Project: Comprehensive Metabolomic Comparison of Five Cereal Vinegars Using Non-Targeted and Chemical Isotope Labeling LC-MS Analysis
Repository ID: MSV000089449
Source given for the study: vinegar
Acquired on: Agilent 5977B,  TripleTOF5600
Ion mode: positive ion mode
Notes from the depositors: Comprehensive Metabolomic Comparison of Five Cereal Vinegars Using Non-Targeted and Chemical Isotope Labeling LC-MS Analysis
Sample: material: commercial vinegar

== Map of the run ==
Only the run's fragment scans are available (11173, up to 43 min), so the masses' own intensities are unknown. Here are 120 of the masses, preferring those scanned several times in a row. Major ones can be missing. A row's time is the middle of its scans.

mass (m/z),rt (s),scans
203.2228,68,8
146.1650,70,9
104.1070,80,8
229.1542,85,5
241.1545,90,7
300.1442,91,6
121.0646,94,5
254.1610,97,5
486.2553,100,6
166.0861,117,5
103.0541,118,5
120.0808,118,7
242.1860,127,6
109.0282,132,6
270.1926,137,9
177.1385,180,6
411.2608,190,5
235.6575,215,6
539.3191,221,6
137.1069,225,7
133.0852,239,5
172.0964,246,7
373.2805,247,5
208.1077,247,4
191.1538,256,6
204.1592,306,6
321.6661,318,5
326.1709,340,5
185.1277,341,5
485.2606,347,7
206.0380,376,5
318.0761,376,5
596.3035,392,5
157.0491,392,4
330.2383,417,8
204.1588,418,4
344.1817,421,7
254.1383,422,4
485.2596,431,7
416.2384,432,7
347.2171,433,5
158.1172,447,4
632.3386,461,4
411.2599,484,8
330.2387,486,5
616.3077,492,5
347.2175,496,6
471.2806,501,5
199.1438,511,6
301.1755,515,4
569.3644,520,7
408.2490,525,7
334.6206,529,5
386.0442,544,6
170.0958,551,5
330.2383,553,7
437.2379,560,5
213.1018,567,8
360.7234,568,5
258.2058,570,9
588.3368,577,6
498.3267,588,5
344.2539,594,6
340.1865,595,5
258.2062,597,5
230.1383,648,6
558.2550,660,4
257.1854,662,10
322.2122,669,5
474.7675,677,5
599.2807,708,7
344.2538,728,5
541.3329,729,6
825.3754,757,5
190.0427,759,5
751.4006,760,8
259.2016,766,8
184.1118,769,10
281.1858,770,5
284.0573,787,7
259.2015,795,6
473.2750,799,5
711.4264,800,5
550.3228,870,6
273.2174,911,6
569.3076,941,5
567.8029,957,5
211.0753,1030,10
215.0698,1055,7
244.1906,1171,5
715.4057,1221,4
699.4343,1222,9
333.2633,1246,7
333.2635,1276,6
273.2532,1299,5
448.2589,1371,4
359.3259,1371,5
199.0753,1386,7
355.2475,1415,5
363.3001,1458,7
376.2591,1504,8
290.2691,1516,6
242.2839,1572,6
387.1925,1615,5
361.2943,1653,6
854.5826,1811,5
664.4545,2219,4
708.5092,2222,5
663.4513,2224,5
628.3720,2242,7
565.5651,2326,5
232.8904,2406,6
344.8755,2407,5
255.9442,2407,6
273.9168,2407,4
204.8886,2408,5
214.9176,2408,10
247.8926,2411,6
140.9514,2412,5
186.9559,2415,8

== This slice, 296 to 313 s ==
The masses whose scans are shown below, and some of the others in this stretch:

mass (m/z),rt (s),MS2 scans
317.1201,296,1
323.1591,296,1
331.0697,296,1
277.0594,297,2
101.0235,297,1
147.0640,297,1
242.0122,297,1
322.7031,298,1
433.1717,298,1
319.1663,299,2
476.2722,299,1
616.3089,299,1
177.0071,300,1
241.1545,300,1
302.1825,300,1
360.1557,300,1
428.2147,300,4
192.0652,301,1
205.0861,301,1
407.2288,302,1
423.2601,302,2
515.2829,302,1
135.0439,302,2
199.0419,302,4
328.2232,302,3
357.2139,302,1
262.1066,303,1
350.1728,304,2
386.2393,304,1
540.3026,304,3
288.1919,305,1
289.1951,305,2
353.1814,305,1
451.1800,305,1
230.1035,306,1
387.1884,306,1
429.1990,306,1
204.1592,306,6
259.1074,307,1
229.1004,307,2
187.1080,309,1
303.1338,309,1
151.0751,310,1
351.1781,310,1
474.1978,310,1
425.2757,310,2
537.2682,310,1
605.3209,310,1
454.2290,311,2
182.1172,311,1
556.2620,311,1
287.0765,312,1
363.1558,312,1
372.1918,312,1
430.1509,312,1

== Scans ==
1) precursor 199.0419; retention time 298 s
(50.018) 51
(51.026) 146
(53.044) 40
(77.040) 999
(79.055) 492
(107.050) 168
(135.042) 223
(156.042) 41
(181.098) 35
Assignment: Tentative composition C9H11O3S+. This spectrum alone may not be enough to confirm it.
Peak formulas, by exact mass: 77.040 C6H5+ (loss of C3H6O3S); 79.055 C6H7+ (loss of C3H4O3S); 107.050 C7H7O+ (loss of C2H4O2S)
Candidates for C9H10O3S [M+H]+, with the chance of each: 0.11 2-(methylsulfinylmethyl)benzoic acid, CS(=O)Cc1ccccc1C(=O)O; 0.89 none of these

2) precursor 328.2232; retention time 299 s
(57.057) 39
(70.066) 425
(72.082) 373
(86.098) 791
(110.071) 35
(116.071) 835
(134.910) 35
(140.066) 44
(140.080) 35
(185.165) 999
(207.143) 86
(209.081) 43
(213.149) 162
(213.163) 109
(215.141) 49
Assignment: Likely formula C16H29N3O4 ([M+H]+, ion C16H30N3O4+).
Peak formulas, by exact mass: 70.066 C4H8N+; 72.082 C4H10N+; 86.098 C5H12N+; 116.071 C5H10NO2+; 185.165 C10H21N2O+ (loss of C6H9NO3); 213.149 C12H21O3+ (loss of C4H9N3O); 215.141 C10H19N2O3+ (loss of C6H11NO)
Candidates for C16H29N3O4 [M+H]+, with the chance of each: 0.10 Ile-Val-Pro, CCC(C)C(N)C(=O)NC(C(=O)N1CCCC1C(=O)O)C(C)C; 0.08 Val-Ile-Pro, CCC(C)C(NC(=O)C(N)C(C)C)C(=O)N1CCCC1C(=O)O; 0.06 Leu-Val-Pro, CC(C)CC(N)C(=O)NC(C(=O)N1CCCC1C(=O)O)C(C)C; 0.04 Val-Leu-Pro, CC(C)CC(NC(=O)C(N)C(C)C)C(=O)N1CCCC1C(=O)O; 0.72 none of these

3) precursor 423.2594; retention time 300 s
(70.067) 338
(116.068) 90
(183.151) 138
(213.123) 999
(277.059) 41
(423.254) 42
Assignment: Likely formula C21H34N4O5 ([M+H]+, ion C21H35N4O5+). A better scan would help confirm this.
Peak formulas, by exact mass: 213.123 C10H17N2O3+
Candidates for C21H34N4O5 [M+H]+, with the chance of each: 0.07 CCC(C)C(NC(=O)C1CCCN1)C(=O)N1CCCC1C(=O)N1CCCC1C(=O)O (in silico); 0.04 CC(C)CC(NC(=O)C1CCCN1)C(=O)N1CCCC1C(=O)N1CCCC1C(=O)O (in silico); 0.89 none of these

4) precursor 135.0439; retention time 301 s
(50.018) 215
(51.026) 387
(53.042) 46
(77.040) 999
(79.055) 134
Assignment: Composition C8H7O2+; not identified further.
Peak formulas, by exact mass: 77.040 C6H5+ (loss of C2H2O2); 79.055 C6H7+ (loss of C2O2)

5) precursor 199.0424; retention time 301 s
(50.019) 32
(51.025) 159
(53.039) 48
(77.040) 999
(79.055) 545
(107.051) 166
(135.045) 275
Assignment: Likely formula C9H10O3S ([M+H]+, ion C9H11O3S+).
Peak formulas, by exact mass: 53.039 C4H5+ (loss of C5H6O3S); 77.040 C6H5+ (loss of C3H6O3S); 79.055 C6H7+ (loss of C3H4O3S); 135.045 C8H7O2+ (loss of CH4OS)
Candidates for C9H10O3S [M+H]+, with the chance of each: 0.21 2-(methylsulfinylmethyl)benzoic acid, CS(=O)Cc1ccccc1C(=O)O; 0.79 none of these

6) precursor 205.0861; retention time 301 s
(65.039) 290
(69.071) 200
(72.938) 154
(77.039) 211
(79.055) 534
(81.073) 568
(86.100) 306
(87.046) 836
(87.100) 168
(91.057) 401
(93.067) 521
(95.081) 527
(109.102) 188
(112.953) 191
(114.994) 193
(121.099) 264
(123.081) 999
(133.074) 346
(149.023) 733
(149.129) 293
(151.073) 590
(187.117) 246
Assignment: Tentative composition C12H13O3+. Some main peaks are unassigned, so the spectrum may be mixed.

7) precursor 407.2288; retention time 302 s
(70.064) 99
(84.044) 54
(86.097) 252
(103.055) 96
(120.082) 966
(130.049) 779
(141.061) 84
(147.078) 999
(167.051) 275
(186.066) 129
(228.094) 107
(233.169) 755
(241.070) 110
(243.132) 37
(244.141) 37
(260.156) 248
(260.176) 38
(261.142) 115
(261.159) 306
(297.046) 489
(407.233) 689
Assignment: Small ions: 120.082 C8H10N+, 103.055 C8H7+, 86.097 C5H12N+, 84.044 C4H6NO+. Commonly read as 120.082 (phenylalanine immonium), 86.097 (leucine or isoleucine immonium), though other structures fit. No confident formula. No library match.

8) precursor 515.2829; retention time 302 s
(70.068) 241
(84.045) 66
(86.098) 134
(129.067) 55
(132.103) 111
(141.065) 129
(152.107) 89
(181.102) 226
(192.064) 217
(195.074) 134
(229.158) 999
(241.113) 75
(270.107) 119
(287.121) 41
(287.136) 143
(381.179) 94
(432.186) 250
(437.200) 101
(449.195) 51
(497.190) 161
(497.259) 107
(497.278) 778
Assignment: Small ions: 132.103 C6H14NO2+, 86.098 C5H12N+, 84.045 C4H6NO+. No confident formula. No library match.

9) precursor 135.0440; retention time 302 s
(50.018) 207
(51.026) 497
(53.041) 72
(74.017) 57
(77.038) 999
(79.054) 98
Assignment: Composition C8H7O2+; not identified further.
Peak formulas, by exact mass: 77.038 C6H5+ (loss of C2H2O2); 79.054 C6H7+ (loss of C2O2)

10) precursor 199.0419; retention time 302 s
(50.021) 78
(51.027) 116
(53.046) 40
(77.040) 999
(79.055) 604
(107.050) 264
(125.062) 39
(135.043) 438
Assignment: Likely formula C9H10O3S ([M+H]+, ion C9H11O3S+).
Peak formulas, by exact mass: 77.040 C6H5+ (loss of C3H6O3S); 79.055 C6H7+ (loss of C3H4O3S); 107.050 C7H7O+ (loss of C2H4O2S)
Candidates for C9H10O3S [M+H]+, with the chance of each: 0.21 2-(methylsulfinylmethyl)benzoic acid, CS(=O)Cc1ccccc1C(=O)O; 0.79 none of these

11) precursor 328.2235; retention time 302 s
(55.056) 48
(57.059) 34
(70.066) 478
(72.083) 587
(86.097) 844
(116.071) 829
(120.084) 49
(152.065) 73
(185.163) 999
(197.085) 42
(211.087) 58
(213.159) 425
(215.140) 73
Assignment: Composition C16H30N3O4+; not identified further. Class: Carboxylic acids and derivatives.
Peak formulas, by exact mass: 70.066 C4H8N+; 86.097 C5H12N+; 116.071 C5H10NO2+; 213.159 C11H21N2O2+ (loss of C5H9NO2); 215.140 C10H19N2O3+ (loss of C6H11NO)

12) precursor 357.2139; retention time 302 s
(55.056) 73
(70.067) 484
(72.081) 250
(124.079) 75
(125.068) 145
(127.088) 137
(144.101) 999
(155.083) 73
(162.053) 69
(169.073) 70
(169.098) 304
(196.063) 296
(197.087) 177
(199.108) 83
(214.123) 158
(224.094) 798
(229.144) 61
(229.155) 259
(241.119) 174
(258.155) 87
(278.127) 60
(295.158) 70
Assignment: Tentative composition C16H29N4O5+. This spectrum alone may not be enough to confirm it.
Peak formulas, by exact mass: 72.081 C4H10N+; 144.101 C7H14NO2+; 169.073 C6H9N4O2+ (loss of C10H20O3); 169.098 C8H13N2O2+ (loss of C8H16N2O3); 196.063 C12H8N2O+•; 199.108 C9H15N2O3+ (loss of C7H14N2O2); 214.123 C14H16NO+; 224.094 C11H14NO4+ (loss of C5H15N3O); 229.155 C11H21N2O3+ (loss of C5H8N2O2); 241.119 C11H17N2O4+ (loss of C5H12N2O)

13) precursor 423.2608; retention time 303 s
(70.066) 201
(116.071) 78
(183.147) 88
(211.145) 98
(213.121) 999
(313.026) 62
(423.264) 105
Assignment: Likely formula C21H34N4O5 ([M+H]+, ion C21H35N4O5+).
Peak formulas, by exact mass: 70.066 C4H8N+; 116.071 C5H10NO2+; 211.145 C11H19N2O2+; 213.121 C5H17N4O5+; 423.264 C21H35N4O5+ (precursor)
Candidates for C21H34N4O5 [M+H]+, with the chance of each: 0.08 CCC(C)C(NC(=O)C1CCCN1)C(=O)N1CCCC1C(=O)N1CCCC1C(=O)O (in silico); 0.04 CC(C)CC(NC(=O)C1CCCN1)C(=O)N1CCCC1C(=O)N1CCCC1C(=O)O (in silico); 0.88 none of these

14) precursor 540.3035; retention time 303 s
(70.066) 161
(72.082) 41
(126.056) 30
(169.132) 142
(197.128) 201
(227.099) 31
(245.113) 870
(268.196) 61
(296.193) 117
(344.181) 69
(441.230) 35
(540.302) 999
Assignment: Likely formula C25H41N5O8 ([M+H]+, ion C25H42N5O8+).
Peak formulas, by exact mass: 70.066 C4H8N+; 72.082 C4H10N+; 197.128 C10H17N2O2+; 245.113 C10H17N2O5+; 296.193 C10H26N5O5+; 344.181 C15H26N3O6+ (loss of C10H16N2O2); 540.302 C25H42N5O8+ (precursor)
Candidates for C25H41N5O8 [M+H]+, with the chance of each: 0.17 CC(C)C(N)C(=O)N1CCCC1C(=O)NC(C(=O)N1CCCC1C(=O)NC(CCC(=O)O)C(=O)O)C(C)C (in silico); 0.83 none of these

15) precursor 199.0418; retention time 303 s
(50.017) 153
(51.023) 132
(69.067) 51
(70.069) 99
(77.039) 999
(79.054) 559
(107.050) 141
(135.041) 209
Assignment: Likely formula C9H10O3S ([M+H]+, ion C9H11O3S+).
Peak formulas, by exact mass: 51.023 C4H3+ (loss of C5H8O3S); 77.039 C6H5+ (loss of C3H6O3S); 79.054 C6H7+ (loss of C3H4O3S); 107.050 C7H7O+ (loss of C2H4O2S)
Candidates for C9H10O3S [M+H]+, with the chance of each: 0.21 2-(methylsulfinylmethyl)benzoic acid, CS(=O)Cc1ccccc1C(=O)O; 0.79 none of these

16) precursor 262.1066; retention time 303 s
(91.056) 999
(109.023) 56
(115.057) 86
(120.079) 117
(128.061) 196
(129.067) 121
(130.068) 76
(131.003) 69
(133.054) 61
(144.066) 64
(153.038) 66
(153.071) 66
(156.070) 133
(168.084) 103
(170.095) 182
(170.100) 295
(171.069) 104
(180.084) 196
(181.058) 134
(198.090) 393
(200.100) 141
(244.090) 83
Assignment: Likely formula C14H15NO4 ([M+H]+, ion C14H16NO4+).

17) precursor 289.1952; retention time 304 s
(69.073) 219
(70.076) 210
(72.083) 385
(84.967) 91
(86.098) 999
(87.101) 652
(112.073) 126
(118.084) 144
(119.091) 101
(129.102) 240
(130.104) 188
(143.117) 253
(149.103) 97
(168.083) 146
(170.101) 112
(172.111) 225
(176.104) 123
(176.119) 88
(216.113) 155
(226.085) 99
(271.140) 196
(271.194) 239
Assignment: Composition C13H26N3O4+; not identified further. The selected precursor is its M+1 isotope peak.

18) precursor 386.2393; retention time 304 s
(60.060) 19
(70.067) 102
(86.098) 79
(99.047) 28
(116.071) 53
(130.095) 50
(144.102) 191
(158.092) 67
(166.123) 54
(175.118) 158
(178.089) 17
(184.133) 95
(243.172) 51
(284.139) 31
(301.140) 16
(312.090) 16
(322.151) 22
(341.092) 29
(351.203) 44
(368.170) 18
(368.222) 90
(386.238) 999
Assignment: Precursor loses H2O + NH3 to 351.203. Small ions: 166.123 C10H16NO+, 116.071 C5H10NO2+. No confident formula. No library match.

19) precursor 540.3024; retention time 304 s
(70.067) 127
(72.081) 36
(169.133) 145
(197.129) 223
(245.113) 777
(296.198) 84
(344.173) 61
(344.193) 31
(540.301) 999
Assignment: Likely formula C25H41N5O8 ([M+H]+, ion C25H42N5O8+).
Peak formulas, by exact mass: 72.081 C4H10N+; 197.129 C10H17N2O2+; 245.113 C10H17N2O5+; 296.198 C15H26N3O3+; 344.193 C14H26N5O5+ (loss of C11H16O3); 540.301 C25H42N5O8+ (precursor)
Candidates for C25H41N5O8 [M+H]+, with the chance of each: 0.17 CC(C)C(N)C(=O)N1CCCC1C(=O)NC(C(=O)N1CCCC1C(=O)NC(CCC(=O)O)C(=O)O)C(C)C (in silico); 0.83 none of these

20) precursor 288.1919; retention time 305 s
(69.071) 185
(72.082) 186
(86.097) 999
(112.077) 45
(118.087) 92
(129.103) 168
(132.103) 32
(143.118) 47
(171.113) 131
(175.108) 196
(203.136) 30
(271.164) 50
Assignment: [M+H]+ of C13H25N3O4; a weak lead is Ile-Gly-Val, CCC(C)C(N)C(=O)NCC(=O)NC(C(=O)O)C(C)C or something close to it. Class: Polypeptides.
Peak formulas, by exact mass: 69.071 C5H9+; 72.082 C4H10N+; 86.097 C5H12N+; 112.077 C6H10NO+ (loss of C7H16N2O3); 118.087 C5H12NO2+ (loss of C8H14N2O2); 129.103 C6H13N2O+ (loss of C7H13NO3); 143.118 C7H15N2O+ (loss of C6H11NO3); 171.113 C8H15N2O2+ (loss of C5H11NO2); 175.108 C7H15N2O3+ (loss of C6H11NO); 271.164 C13H23N2O4+ (loss of NH3)
Candidates for C13H25N3O4 [M+H]+, with the chance of each: 0.34 Ile-Gly-Val, CCC(C)C(N)C(=O)NCC(=O)NC(C(=O)O)C(C)C; 0.06 Leu-Gly-Val, CC(C)CC(N)C(=O)NCC(=O)NC(C(=O)O)C(C)C; 0.60 none of these

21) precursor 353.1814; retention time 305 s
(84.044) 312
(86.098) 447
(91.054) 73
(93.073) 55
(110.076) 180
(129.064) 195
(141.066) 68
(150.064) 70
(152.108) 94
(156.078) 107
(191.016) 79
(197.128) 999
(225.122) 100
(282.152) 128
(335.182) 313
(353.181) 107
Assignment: Small ions: 152.108 C9H14NO+, 91.054 C7H7+, 84.044 C4H6NO+. Commonly read as 84.044 (glutamate or glutamine fragment), though other structures fit. No confident formula. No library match.

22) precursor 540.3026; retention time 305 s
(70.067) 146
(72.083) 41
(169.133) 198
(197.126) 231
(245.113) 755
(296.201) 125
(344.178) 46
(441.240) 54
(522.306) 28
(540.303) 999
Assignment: Likely formula C25H41N5O8 ([M+H]+, ion C25H42N5O8+).
Peak formulas, by exact mass: 169.133 C9H17N2O+; 197.126 C5H17N4O4+; 245.113 C10H17N2O5+; 296.201 C20H26NO+; 344.178 C10H26N5O8+ (loss of C15H16); 540.303 C25H42N5O8+ (precursor)
Candidates for C25H41N5O8 [M+H]+, with the chance of each: 0.17 CC(C)C(N)C(=O)N1CCCC1C(=O)NC(C(=O)N1CCCC1C(=O)NC(CCC(=O)O)C(=O)O)C(C)C (in silico); 0.83 none of these

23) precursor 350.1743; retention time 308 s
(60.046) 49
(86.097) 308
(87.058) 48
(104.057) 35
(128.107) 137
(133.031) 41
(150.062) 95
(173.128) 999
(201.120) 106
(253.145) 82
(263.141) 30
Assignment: Likely formula C14H27N3O5S ([M+H]+, ion C14H28N3O5S+).
Peak formulas, by exact mass: 86.097 C5H12N+; 128.107 C7H14NO+; 173.128 C8H17N2O2+ (loss of C6H11NO3S)
Candidates for C14H27N3O5S [M+H]+, with the chance of each: 0.11 Ser-Ile-Met, CCC(C)C(NC(=O)C(N)CO)C(=O)NC(CCSC)C(=O)O; 0.06 Ser-Leu-Met, CSCCC(NC(=O)C(CC(C)C)NC(=O)C(N)CO)C(=O)O; 0.83 none of these

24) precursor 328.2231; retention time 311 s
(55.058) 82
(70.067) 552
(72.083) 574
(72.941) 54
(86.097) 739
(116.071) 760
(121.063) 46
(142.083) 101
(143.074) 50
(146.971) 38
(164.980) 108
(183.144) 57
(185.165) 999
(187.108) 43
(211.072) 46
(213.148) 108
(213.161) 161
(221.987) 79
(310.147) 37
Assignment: Likely formula C16H29N3O4 ([M+H]+, ion C16H30N3O4+).
Peak formulas, by exact mass: 86.097 C5H12N+; 116.071 C5H10NO2+; 185.165 C10H21N2O+ (loss of C6H9NO3); 187.108 C8H15N2O3+ (loss of C8H15NO); 213.148 C12H21O3+ (loss of C4H9N3O); 213.161 C11H21N2O2+ (loss of C5H9NO2)
Candidates for C16H29N3O4 [M+H]+, with the chance of each: 0.10 Ile-Val-Pro, CCC(C)C(N)C(=O)NC(C(=O)N1CCCC1C(=O)O)C(C)C; 0.08 Val-Ile-Pro, CCC(C)C(NC(=O)C(N)C(C)C)C(=O)N1CCCC1C(=O)O; 0.06 Leu-Val-Pro, CC(C)CC(N)C(=O)NC(C(=O)N1CCCC1C(=O)O)C(C)C; 0.04 Val-Leu-Pro, CC(C)CC(NC(=O)C(N)C(C)C)C(=O)N1CCCC1C(=O)O; 0.72 none of these

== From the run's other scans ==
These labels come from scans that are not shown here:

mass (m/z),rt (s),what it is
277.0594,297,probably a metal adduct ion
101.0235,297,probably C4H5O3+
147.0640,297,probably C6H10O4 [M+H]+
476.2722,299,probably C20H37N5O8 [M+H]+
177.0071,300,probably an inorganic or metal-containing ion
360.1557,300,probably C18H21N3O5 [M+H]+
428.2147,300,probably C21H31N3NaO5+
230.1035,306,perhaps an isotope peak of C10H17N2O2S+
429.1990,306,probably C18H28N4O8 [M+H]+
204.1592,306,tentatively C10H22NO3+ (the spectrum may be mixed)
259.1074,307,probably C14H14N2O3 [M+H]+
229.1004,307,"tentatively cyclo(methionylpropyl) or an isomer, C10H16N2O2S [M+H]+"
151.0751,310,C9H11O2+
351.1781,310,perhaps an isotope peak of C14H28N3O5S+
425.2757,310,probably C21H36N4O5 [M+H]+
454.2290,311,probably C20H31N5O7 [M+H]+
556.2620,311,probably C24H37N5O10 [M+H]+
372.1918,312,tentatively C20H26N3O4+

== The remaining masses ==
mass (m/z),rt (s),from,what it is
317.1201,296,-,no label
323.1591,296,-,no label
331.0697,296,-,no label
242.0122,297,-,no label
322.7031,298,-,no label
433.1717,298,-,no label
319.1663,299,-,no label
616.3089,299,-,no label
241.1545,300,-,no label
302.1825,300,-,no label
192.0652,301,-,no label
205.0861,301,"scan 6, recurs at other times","tentatively C12H13O3+ (the spectrum may be mixed) (perhaps background, or a peak's tail)"
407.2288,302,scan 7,no label
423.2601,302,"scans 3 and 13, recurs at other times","probably C21H34N4O5 [M+H]+ (perhaps background, or a peak's tail)"
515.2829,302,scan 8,no label
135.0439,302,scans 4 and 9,C8H7O2+
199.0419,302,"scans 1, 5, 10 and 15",probably C9H10O3S [M+H]+
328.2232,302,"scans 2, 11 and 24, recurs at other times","probably C16H29N3O4 [M+H]+ (perhaps background, or a peak's tail)"
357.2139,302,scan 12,tentatively C16H29N4O5+
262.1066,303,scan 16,probably C14H15NO4 [M+H]+
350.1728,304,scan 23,probably C14H27N3O5S [M+H]+
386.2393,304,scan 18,no label
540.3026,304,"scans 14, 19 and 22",probably C25H41N5O8 [M+H]+
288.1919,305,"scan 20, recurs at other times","tentatively Ile-Gly-Val or an isomer, C13H25N3O4 [M+H]+ (perhaps background, or a peak's tail)"
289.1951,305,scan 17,perhaps an isotope peak of C13H26N3O4+
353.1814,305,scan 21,no label
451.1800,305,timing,probably [M+Na]+ of the molecule that gives 429.1990 (C18H28N4O8)
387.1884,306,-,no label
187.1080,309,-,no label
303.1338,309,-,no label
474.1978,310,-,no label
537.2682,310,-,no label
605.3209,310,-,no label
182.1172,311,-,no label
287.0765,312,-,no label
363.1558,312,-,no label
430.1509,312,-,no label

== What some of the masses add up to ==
- At 306 s, 2 masses probably come from one molecule, C18H28N4O8: 429.1990 [M+H]+ and 451.1800 [M+Na]+.